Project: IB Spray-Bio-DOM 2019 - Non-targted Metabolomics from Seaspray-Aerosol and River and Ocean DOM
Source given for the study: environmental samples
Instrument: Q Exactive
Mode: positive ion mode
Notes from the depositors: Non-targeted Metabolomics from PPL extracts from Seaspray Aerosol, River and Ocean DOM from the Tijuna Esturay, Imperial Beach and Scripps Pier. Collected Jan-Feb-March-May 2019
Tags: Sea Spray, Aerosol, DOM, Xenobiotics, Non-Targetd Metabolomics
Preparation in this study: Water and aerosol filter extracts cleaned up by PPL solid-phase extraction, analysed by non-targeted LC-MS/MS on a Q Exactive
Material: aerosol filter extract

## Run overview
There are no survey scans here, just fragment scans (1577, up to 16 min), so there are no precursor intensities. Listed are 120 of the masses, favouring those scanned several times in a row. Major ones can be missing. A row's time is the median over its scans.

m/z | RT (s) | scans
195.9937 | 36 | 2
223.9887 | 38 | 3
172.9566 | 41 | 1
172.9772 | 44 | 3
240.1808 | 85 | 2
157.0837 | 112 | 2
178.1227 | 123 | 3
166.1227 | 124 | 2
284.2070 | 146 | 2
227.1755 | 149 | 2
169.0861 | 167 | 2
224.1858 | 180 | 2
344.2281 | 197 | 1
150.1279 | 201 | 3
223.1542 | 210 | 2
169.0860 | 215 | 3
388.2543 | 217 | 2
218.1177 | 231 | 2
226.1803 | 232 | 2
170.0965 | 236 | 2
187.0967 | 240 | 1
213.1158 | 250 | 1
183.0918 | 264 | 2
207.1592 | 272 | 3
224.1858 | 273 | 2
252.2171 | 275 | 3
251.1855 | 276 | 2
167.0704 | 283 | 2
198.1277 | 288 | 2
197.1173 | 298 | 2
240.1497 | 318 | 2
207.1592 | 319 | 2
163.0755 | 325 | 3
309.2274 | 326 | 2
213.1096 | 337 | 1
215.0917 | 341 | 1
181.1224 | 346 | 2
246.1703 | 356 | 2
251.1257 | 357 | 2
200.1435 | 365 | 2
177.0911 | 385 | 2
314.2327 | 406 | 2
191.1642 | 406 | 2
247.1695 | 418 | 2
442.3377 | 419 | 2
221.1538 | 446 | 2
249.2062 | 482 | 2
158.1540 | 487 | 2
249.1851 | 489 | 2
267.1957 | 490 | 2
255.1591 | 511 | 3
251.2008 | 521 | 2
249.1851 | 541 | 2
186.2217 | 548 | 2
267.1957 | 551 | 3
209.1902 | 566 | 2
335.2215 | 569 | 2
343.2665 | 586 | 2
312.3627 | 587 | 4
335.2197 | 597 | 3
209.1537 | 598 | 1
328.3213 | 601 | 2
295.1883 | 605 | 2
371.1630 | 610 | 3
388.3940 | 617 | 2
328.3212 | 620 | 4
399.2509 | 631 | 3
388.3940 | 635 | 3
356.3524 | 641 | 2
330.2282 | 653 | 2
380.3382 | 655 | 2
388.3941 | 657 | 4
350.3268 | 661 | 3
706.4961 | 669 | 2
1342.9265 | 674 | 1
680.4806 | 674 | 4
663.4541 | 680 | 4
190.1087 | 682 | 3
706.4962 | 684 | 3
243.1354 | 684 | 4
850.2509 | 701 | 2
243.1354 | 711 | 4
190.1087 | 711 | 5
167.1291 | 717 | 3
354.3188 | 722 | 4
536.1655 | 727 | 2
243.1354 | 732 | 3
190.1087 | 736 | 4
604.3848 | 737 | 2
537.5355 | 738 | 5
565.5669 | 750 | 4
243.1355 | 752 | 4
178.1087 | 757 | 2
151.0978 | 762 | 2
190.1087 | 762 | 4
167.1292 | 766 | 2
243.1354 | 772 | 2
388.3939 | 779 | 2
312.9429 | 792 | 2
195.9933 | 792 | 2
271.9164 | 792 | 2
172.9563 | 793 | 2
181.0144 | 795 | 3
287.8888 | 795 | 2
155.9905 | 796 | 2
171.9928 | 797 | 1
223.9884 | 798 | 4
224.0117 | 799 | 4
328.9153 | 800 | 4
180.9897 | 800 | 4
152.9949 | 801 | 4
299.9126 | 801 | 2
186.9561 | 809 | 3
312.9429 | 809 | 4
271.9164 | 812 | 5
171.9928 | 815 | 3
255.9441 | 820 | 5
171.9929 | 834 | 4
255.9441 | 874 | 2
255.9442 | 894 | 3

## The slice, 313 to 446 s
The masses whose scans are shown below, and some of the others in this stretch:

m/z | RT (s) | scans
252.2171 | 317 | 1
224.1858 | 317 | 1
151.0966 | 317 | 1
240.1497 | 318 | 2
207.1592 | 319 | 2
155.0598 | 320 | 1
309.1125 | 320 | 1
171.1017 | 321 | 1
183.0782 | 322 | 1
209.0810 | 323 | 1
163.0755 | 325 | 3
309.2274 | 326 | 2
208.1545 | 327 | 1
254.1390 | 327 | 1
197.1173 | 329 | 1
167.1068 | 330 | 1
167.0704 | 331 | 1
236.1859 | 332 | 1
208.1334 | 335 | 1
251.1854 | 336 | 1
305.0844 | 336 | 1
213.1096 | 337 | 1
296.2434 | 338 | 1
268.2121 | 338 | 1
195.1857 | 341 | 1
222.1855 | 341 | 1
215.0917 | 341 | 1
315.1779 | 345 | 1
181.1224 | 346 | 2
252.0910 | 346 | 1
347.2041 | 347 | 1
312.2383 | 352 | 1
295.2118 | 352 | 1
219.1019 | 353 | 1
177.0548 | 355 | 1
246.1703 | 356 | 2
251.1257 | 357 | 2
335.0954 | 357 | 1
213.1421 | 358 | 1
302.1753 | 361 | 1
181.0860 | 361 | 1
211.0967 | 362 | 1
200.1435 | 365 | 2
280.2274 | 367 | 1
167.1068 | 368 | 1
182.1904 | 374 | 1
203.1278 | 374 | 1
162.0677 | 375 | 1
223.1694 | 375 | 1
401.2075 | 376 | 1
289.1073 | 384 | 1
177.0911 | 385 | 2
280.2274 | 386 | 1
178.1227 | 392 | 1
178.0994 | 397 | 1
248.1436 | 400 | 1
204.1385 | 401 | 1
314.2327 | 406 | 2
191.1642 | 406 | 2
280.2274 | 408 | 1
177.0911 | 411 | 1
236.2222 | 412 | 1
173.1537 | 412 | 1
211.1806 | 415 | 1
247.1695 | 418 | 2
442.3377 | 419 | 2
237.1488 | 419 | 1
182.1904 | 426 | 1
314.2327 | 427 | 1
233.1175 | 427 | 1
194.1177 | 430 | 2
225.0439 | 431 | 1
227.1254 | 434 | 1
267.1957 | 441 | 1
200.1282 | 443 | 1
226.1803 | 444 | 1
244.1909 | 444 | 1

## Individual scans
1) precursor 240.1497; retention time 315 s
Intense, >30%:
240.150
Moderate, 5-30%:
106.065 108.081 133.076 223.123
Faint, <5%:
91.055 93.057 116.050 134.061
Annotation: [M+H]+ of Ditolylguanidine (C15H17N3); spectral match. Cc1ccccc1NC(=N)Nc1ccccc1C.
Peak assignments:
  240.150 = C15H18N3+ precursor
  223.123 = C15H15N2+
  133.076 = C8H9N2+ (*C(=N)Nc1ccccc1C)
  116.050 = C8H6N+
  108.081 = C7H10N+ (*Nc1ccccc1C)
  106.065 = C7H8N+ (*Nc1ccccc1C)
  91.055 = C7H7+ (*c1ccccc1C)

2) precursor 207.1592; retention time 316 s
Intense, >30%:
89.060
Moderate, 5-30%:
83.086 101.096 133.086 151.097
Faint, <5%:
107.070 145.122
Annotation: The ion is C10H23O4+.
Peak assignments:
  151.097 = C6H15O4+
  133.086 = C6H13O3+
  107.070 = C4H11O3+
  101.096 = C6H13O+
  89.060 = C4H9O2+
  83.086 = C6H11+

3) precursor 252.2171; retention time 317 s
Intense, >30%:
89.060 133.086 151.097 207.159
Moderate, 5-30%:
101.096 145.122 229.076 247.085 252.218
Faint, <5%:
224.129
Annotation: Ion C12H30NO4+, likely [M+NH4]+ of C12H26O4; structure open. Likely class: Organooxygen compounds.
Peak assignments:
  252.218 = C12H30NO4+ precursor
  207.159 = C10H23O4+
  151.097 = C6H15O4+
  133.086 = C6H13O3+
  101.096 = C6H13O+
  89.060 = C4H9O2+

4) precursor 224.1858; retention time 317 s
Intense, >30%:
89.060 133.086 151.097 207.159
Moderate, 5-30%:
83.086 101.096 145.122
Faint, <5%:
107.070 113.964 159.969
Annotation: Best structure, with high confidence: Triethylene glycol monobutyl ether, CCCCOCCOCCOCCO (C10H22O4, [M+NH4]+).
Structure candidates for C10H22O4 [M+NH4]+, most likely first:
  Triethylene glycol monobutyl ether, CCCCOCCOCCOCCO (96%)
  not listed (4%)
Peak assignments:
  207.159 = C10H23O4+
  151.097 = C6H15O4+ (*OCCOCCOCCO)
  145.122 = C8H17O2+ (*CCOCCOCCCC)
  107.070 = C4H11O3+ (*OCCOCCO)
  101.096 = C6H13O+ (*CCOCCCC)
  89.060 = C4H9O2+ (*CCOCCO)
  83.086 = C6H11+

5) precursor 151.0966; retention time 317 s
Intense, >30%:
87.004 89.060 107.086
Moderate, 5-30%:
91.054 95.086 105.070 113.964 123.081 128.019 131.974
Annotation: The ion is C6H15O4+. May be an in-source fragment. Much of the strong signal is not assigned to this ion.

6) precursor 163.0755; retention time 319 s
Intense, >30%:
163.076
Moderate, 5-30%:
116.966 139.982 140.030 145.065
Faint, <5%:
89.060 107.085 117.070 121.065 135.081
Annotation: The ion is C10H11O2+. A better scan would help confirm this.
Peak assignments:
  163.076 = C10H11O2+ precursor
  145.065 = C10H9O+
  135.081 = C9H11O+
  121.065 = C8H9O+
  117.070 = C9H9+
  107.085 = C8H11+

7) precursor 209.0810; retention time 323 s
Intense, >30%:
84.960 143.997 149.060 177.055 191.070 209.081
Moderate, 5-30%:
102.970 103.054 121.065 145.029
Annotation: The ion is C11H13O4+.
Peak assignments:
  209.081 = C11H13O4+ precursor
  191.070 = C11H11O3+
  177.055 = C10H9O3+
  149.060 = C9H9O2+
  145.029 = C9H5O2+
  121.065 = C8H9O+
  103.054 = C8H7+

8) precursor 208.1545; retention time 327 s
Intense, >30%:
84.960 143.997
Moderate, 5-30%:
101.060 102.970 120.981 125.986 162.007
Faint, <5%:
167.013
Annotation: Best ion formula, uncertain: C9H22NO4+. Another ion of the same compound would help confirm this. Much of the strong signal is not assigned to this ion.

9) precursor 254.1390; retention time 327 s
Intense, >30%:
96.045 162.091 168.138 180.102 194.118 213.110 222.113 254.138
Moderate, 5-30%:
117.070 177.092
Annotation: Best ion formula, uncertain: C13H20NO4+.
Peak assignments:
  254.138 = C13H20NO4+ precursor
  222.113 = C12H16NO3+
  194.118 = C11H16NO2+
  180.102 = C10H14NO2+
  177.092 = C11H13O2+
  168.138 = C10H18NO+
  162.091 = C10H12NO+
  117.070 = C9H9+
  96.045 = C5H6NO+

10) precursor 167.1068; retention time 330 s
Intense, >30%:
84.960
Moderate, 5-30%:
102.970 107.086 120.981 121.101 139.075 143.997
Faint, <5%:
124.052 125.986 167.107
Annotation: Best ion formula, uncertain: C10H15O2+. Much of the strong signal is not assigned to this ion.

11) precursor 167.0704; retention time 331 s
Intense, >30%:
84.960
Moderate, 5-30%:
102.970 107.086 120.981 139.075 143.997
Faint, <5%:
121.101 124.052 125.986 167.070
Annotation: Ion C9H11O3+, likely [M+H]+ of C9H10O3; structure open. Much of the strong signal is not assigned to this ion.

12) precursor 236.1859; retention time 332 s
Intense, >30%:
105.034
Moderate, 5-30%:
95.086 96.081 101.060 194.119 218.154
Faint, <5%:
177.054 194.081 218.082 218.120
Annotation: Formula candidates: C11H26NO4+, score 0.36.

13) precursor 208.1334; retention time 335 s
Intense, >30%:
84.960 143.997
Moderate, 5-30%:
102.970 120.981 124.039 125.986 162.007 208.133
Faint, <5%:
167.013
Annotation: Best ion formula, uncertain: C12H18NO2+. Much of the strong signal is not assigned to this ion.

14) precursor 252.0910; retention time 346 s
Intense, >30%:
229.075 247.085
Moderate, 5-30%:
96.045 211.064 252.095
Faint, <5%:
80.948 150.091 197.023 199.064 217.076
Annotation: Reads as metal adduct ion.

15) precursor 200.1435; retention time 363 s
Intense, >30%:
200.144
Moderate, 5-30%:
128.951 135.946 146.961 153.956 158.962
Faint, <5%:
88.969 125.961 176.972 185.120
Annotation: Reads as inorganic or metal-containing ion.

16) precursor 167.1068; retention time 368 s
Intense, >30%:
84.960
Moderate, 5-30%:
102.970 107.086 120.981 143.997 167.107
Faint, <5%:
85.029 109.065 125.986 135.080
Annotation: Best ion formula, uncertain: C10H15O2+. Much of the strong signal is not assigned to this ion.

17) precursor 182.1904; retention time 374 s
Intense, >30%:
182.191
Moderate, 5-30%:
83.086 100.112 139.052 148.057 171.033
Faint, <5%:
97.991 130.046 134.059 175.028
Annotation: The ion is C12H24N+.

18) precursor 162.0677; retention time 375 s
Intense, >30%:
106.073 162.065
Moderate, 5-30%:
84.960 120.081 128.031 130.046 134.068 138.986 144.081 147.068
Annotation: Unknown.

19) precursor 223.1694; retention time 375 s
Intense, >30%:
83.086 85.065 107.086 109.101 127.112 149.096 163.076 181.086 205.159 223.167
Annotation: Ion C14H23O2+, likely [M+H]+ of C14H22O2; structure open.
Peak assignments:
  223.167 = C14H23O2+ precursor
  205.159 = C14H21O+
  149.096 = C10H13O+
  127.112 = C8H15O+
  109.101 = C8H13+
  107.086 = C8H11+
  85.065 = C5H9O+
  83.086 = C6H11+

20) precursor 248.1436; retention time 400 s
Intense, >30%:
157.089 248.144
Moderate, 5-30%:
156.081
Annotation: Ion C18H18N+, likely [M+H]+ of C18H17N; structure open.
Peak assignments:
  248.144 = C18H18N+ precursor
  157.089 = C11H11N+•
  156.081 = C11H10N+

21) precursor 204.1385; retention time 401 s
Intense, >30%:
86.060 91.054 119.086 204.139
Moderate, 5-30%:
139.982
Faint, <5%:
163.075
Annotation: The ion is C13H18NO+.
Structure candidates for C13H19NO2 [M+H-H2O]+, most likely first:
  4-(1-phenylpropan-2-ylamino)butanoic acid, CC(Cc1ccccc1)NCCCC(=O)O (in silico) (11%)
  not listed (89%)
Peak assignments:
  204.139 = C13H18NO+ precursor
  119.086 = C9H11+
  91.054 = C7H7+
  86.060 = C4H8NO+

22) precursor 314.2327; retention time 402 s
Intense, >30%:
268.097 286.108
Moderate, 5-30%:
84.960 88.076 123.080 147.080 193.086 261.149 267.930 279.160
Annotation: Best ion formula, uncertain: C17H32NO4+. Much of the strong signal is not assigned to this ion.

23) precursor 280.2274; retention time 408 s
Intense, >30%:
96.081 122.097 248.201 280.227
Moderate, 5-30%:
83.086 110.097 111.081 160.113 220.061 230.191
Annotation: The ion is C17H30NO2+.
Peak assignments:
  280.227 = C17H30NO2+ precursor
  248.201 = C16H26NO+
  230.191 = C16H24N+
  122.097 = C8H12N+
  111.081 = C7H11O+
  110.097 = C7H12N+
  96.081 = C6H10N+
  83.086 = C6H11+

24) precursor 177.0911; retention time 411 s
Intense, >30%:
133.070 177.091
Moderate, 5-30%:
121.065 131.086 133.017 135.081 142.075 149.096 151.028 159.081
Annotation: The ion is C11H13O2+.

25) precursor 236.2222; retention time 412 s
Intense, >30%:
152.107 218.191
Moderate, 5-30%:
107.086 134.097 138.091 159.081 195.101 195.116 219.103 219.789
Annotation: No annotation.

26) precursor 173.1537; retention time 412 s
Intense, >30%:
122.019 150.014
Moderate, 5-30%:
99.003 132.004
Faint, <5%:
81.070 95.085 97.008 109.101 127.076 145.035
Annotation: Ion C10H21O2+, likely [M+H]+ of C10H20O2; structure open. Much of the strong signal is not assigned to this ion.

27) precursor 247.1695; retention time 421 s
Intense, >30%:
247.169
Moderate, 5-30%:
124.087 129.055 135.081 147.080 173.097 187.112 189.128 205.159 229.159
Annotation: The ion is C16H23O2+.
Structure candidates for C16H22O2 [M+H]+, most likely first:
  CC(=O)C=C(C)C=CC1C(C)=CC(=O)CC1(C)C (6%)
  10-butyl-2-methyltricyclo[6.3.0.01,5]undec-10-ene-3,7-dione, CCCCC1=CC23C(CC(=O)C2C)CC(=O)C3C1 (5%)
  not listed (89%)
Peak assignments:
  247.169 = C16H23O2+ precursor
  229.159 = C16H21O+
  205.159 = C14H21O+
  189.128 = C13H17O+
  187.112 = C13H15O+
  173.097 = C12H13O+
  147.080 = C10H11O+
  135.081 = C9H11O+

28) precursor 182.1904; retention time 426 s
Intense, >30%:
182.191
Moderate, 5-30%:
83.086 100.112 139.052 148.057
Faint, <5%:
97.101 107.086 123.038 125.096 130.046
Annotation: The ion is C12H24N+.

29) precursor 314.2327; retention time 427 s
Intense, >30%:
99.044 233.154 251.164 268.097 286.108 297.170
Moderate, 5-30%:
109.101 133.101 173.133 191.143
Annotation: Best ion formula, uncertain: C17H32NO4+. Much of the strong signal is not assigned to this ion.

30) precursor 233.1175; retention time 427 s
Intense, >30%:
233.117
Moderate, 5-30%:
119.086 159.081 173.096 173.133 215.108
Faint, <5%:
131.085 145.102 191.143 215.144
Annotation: The ion is C14H17O3+.
Peak assignments:
  233.117 = C14H17O3+ precursor
  215.108 = C14H15O2+
  173.096 = C12H13O+
  159.081 = C11H11O+
  145.102 = C11H13+
  131.085 = C10H11+
  119.086 = C9H11+

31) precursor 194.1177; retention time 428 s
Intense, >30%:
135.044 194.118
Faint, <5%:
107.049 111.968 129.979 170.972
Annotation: Tentatively (4-carboxyphenyl)methyl-trimethylazanium, C[N+](C)(C)Cc1ccc(C(=O)O)cc1 or a related isomer (C11H16NO2, [M]+).
Structure candidates for C11H16NO2 [M]+, most likely first:
  (4-carboxyphenyl)methyl-trimethylazanium, C[N+](C)(C)Cc1ccc(C(=O)O)cc1 (34%)
  (3-carboxyphenyl)methyl-trimethylazanium, C[N+](C)(C)Cc1cccc(C(=O)O)c1 (6%)
  not listed (60%)
Peak assignments:
  194.118 = C11H16NO2+ precursor
  135.044 = C8H7O2+
  107.049 = C7H7O+

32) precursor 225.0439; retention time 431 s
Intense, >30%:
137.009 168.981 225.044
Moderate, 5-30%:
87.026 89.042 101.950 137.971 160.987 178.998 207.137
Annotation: Mass differences fit C4H8 to 168.981.

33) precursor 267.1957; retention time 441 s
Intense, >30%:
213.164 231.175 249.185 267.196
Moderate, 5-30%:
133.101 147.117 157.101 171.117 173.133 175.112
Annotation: Ion C16H27O3+, likely [M+H]+ of C16H26O3; structure open.
Peak assignments:
  267.196 = C16H27O3+ precursor
  249.185 = C16H25O2+
  231.175 = C16H23O+
  213.164 = C16H21+
  173.133 = C13H17+
  171.117 = C13H15+
  147.117 = C11H15+
  133.101 = C10H13+

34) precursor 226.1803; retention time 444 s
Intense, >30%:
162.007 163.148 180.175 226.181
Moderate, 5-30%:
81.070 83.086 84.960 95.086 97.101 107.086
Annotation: The ion is C13H24NO2+.
Structure candidates, most likely first:
  13-amino-13-oxotridecanoic acid, NC(=O)CCCCCCCCCCCC(=O)O as [M+H-H2O]+ (in silico) (7%)
  12-cyanododecanoic acid, N#CCCCCCCCCCCCC(=O)O as [M+H]+ (4%)
  not listed (89%)
Peak assignments:
  226.181 = C13H24NO2+ precursor
  180.175 = C12H22N+
  163.148 = C12H19+
  107.086 = C8H11+
  97.101 = C7H13+
  95.086 = C7H11+
  83.086 = C6H11+
  81.070 = C6H9+

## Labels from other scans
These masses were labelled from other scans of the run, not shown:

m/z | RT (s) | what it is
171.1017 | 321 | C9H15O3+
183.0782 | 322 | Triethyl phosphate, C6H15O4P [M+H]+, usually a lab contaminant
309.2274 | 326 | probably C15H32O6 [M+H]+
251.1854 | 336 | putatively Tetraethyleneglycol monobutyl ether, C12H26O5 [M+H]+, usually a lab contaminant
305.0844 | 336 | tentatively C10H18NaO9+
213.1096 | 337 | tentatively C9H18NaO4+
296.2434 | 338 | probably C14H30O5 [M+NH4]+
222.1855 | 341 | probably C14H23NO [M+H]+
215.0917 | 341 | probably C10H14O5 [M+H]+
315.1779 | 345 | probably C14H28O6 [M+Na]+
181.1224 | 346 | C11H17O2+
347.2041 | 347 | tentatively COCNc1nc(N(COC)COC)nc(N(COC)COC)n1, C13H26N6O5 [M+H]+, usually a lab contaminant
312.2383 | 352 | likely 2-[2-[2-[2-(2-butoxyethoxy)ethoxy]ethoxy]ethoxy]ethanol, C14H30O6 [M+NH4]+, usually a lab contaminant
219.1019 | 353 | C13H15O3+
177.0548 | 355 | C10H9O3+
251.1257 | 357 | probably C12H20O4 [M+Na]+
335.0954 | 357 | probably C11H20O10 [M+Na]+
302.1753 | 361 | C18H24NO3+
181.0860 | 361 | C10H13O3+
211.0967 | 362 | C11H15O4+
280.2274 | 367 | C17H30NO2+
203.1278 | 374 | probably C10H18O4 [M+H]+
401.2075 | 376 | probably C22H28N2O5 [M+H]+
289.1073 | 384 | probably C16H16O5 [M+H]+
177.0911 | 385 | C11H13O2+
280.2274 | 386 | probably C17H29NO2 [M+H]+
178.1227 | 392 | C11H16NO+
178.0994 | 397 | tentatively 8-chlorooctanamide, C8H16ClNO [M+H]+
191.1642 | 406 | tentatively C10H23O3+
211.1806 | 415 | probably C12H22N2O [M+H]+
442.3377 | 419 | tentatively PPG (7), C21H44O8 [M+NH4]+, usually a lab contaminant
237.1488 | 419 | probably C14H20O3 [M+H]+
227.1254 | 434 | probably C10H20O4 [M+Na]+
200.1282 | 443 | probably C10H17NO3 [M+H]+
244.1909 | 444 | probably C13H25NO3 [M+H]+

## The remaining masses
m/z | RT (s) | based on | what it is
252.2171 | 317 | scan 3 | probably C12H26O4 [M+NH4]+
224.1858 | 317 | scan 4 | Triethylene glycol monobutyl ether, C10H22O4 [M+NH4]+, usually a lab contaminant
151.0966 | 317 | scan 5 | probably C6H15O4+ (the spectrum may be mixed)
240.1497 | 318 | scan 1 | putatively Ditolylguanidine, C15H17N3 [M+H]+, usually a lab contaminant
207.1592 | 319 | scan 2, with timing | probably [M+H]+ of the molecule that gives 224.1858 (Triethylene glycol monobutyl ether), usually a lab contaminant
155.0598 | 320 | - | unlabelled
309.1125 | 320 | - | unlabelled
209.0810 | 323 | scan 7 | C11H13O4+
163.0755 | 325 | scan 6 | probably C10H11O2+
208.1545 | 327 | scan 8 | tentatively C9H22NO4+ (the spectrum may be mixed)
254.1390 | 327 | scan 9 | tentatively C13H20NO4+
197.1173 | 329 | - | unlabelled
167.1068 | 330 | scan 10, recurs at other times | tentatively C10H15O2+ (the spectrum may be mixed) (perhaps background, or a peak's tail)
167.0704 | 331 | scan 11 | probably C9H10O3 [M+H]+ (the spectrum may be mixed)
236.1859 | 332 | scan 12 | unlabelled
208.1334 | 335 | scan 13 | tentatively C12H18NO2+ (the spectrum may be mixed)
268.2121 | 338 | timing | probably [M+NH4]+ of the molecule that gives 251.1854 (putatively Tetraethyleneglycol monobutyl ether), usually a lab contaminant
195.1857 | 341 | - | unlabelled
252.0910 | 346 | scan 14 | probably a metal adduct ion
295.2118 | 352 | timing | probably [M+H]+ of the molecule that gives 312.2383 (C14H30O6), usually a lab contaminant
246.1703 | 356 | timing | probably [M+NH4]+ of the molecule that gives 251.1257 (C12H20O4)
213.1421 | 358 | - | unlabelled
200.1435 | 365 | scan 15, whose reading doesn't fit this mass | unlabelled
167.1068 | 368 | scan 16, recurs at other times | tentatively C10H15O2+ (the spectrum may be mixed) (perhaps background, or a peak's tail)
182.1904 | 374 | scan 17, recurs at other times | probably C12H24N+ (perhaps background, or a peak's tail)
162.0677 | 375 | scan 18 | unlabelled
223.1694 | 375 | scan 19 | probably C14H22O2 [M+H]+
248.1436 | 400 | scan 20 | probably C18H17N [M+H]+
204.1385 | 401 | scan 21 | C13H18NO+
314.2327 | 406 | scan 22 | tentatively C17H32NO4+ (the spectrum may be mixed)
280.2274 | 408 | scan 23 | C17H30NO2+
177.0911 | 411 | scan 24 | probably C11H13O2+
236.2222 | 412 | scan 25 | unlabelled
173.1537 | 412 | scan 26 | probably C10H20O2 [M+H]+ (the spectrum may be mixed)
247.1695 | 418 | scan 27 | C16H23O2+
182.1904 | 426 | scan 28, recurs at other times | probably C12H24N+ (perhaps background, or a peak's tail)
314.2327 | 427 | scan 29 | tentatively C17H32NO4+ (the spectrum may be mixed)
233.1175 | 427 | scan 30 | C14H17O3+
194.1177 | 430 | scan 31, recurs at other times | tentatively (4-carboxyphenyl)methyl-trimethylazanium or an isomer, C11H16NO2 [M]+, usually a lab contaminant (perhaps background, or a peak's tail)
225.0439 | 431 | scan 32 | unlabelled
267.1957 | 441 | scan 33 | probably C16H26O3 [M+H]+
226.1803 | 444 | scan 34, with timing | probably [M+H-H2O]+ of the molecule that gives 244.1909 (C13H25NO3)

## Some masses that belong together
- At 317 s, 2 masses probably come from one molecule, Triethylene glycol monobutyl ether (C10H22O4), usually a lab contaminant: 224.1858 [M+NH4]+ and 207.1592 [M+H]+.
- At 336 s, 2 masses probably come from one molecule, putatively Tetraethyleneglycol monobutyl ether (C12H26O5), usually a lab contaminant: 251.1854 [M+H]+ and 268.2121 [M+NH4]+.
- At 352 s, 2 masses probably come from one molecule, likely 2-[2-[2-[2-(2-butoxyethoxy)ethoxy]ethoxy]ethoxy]ethanol (C14H30O6), usually a lab contaminant: 312.2383 [M+NH4]+ and 295.2118 [M+H]+.
- At 357 s, 2 masses probably come from one molecule, C12H20O4: 251.1257 [M+Na]+ and 246.1703 [M+NH4]+.
- At 444 s, 2 masses probably come from one molecule, C13H25NO3: 244.1909 [M+H]+ and 226.1803 [M+H-H2O]+.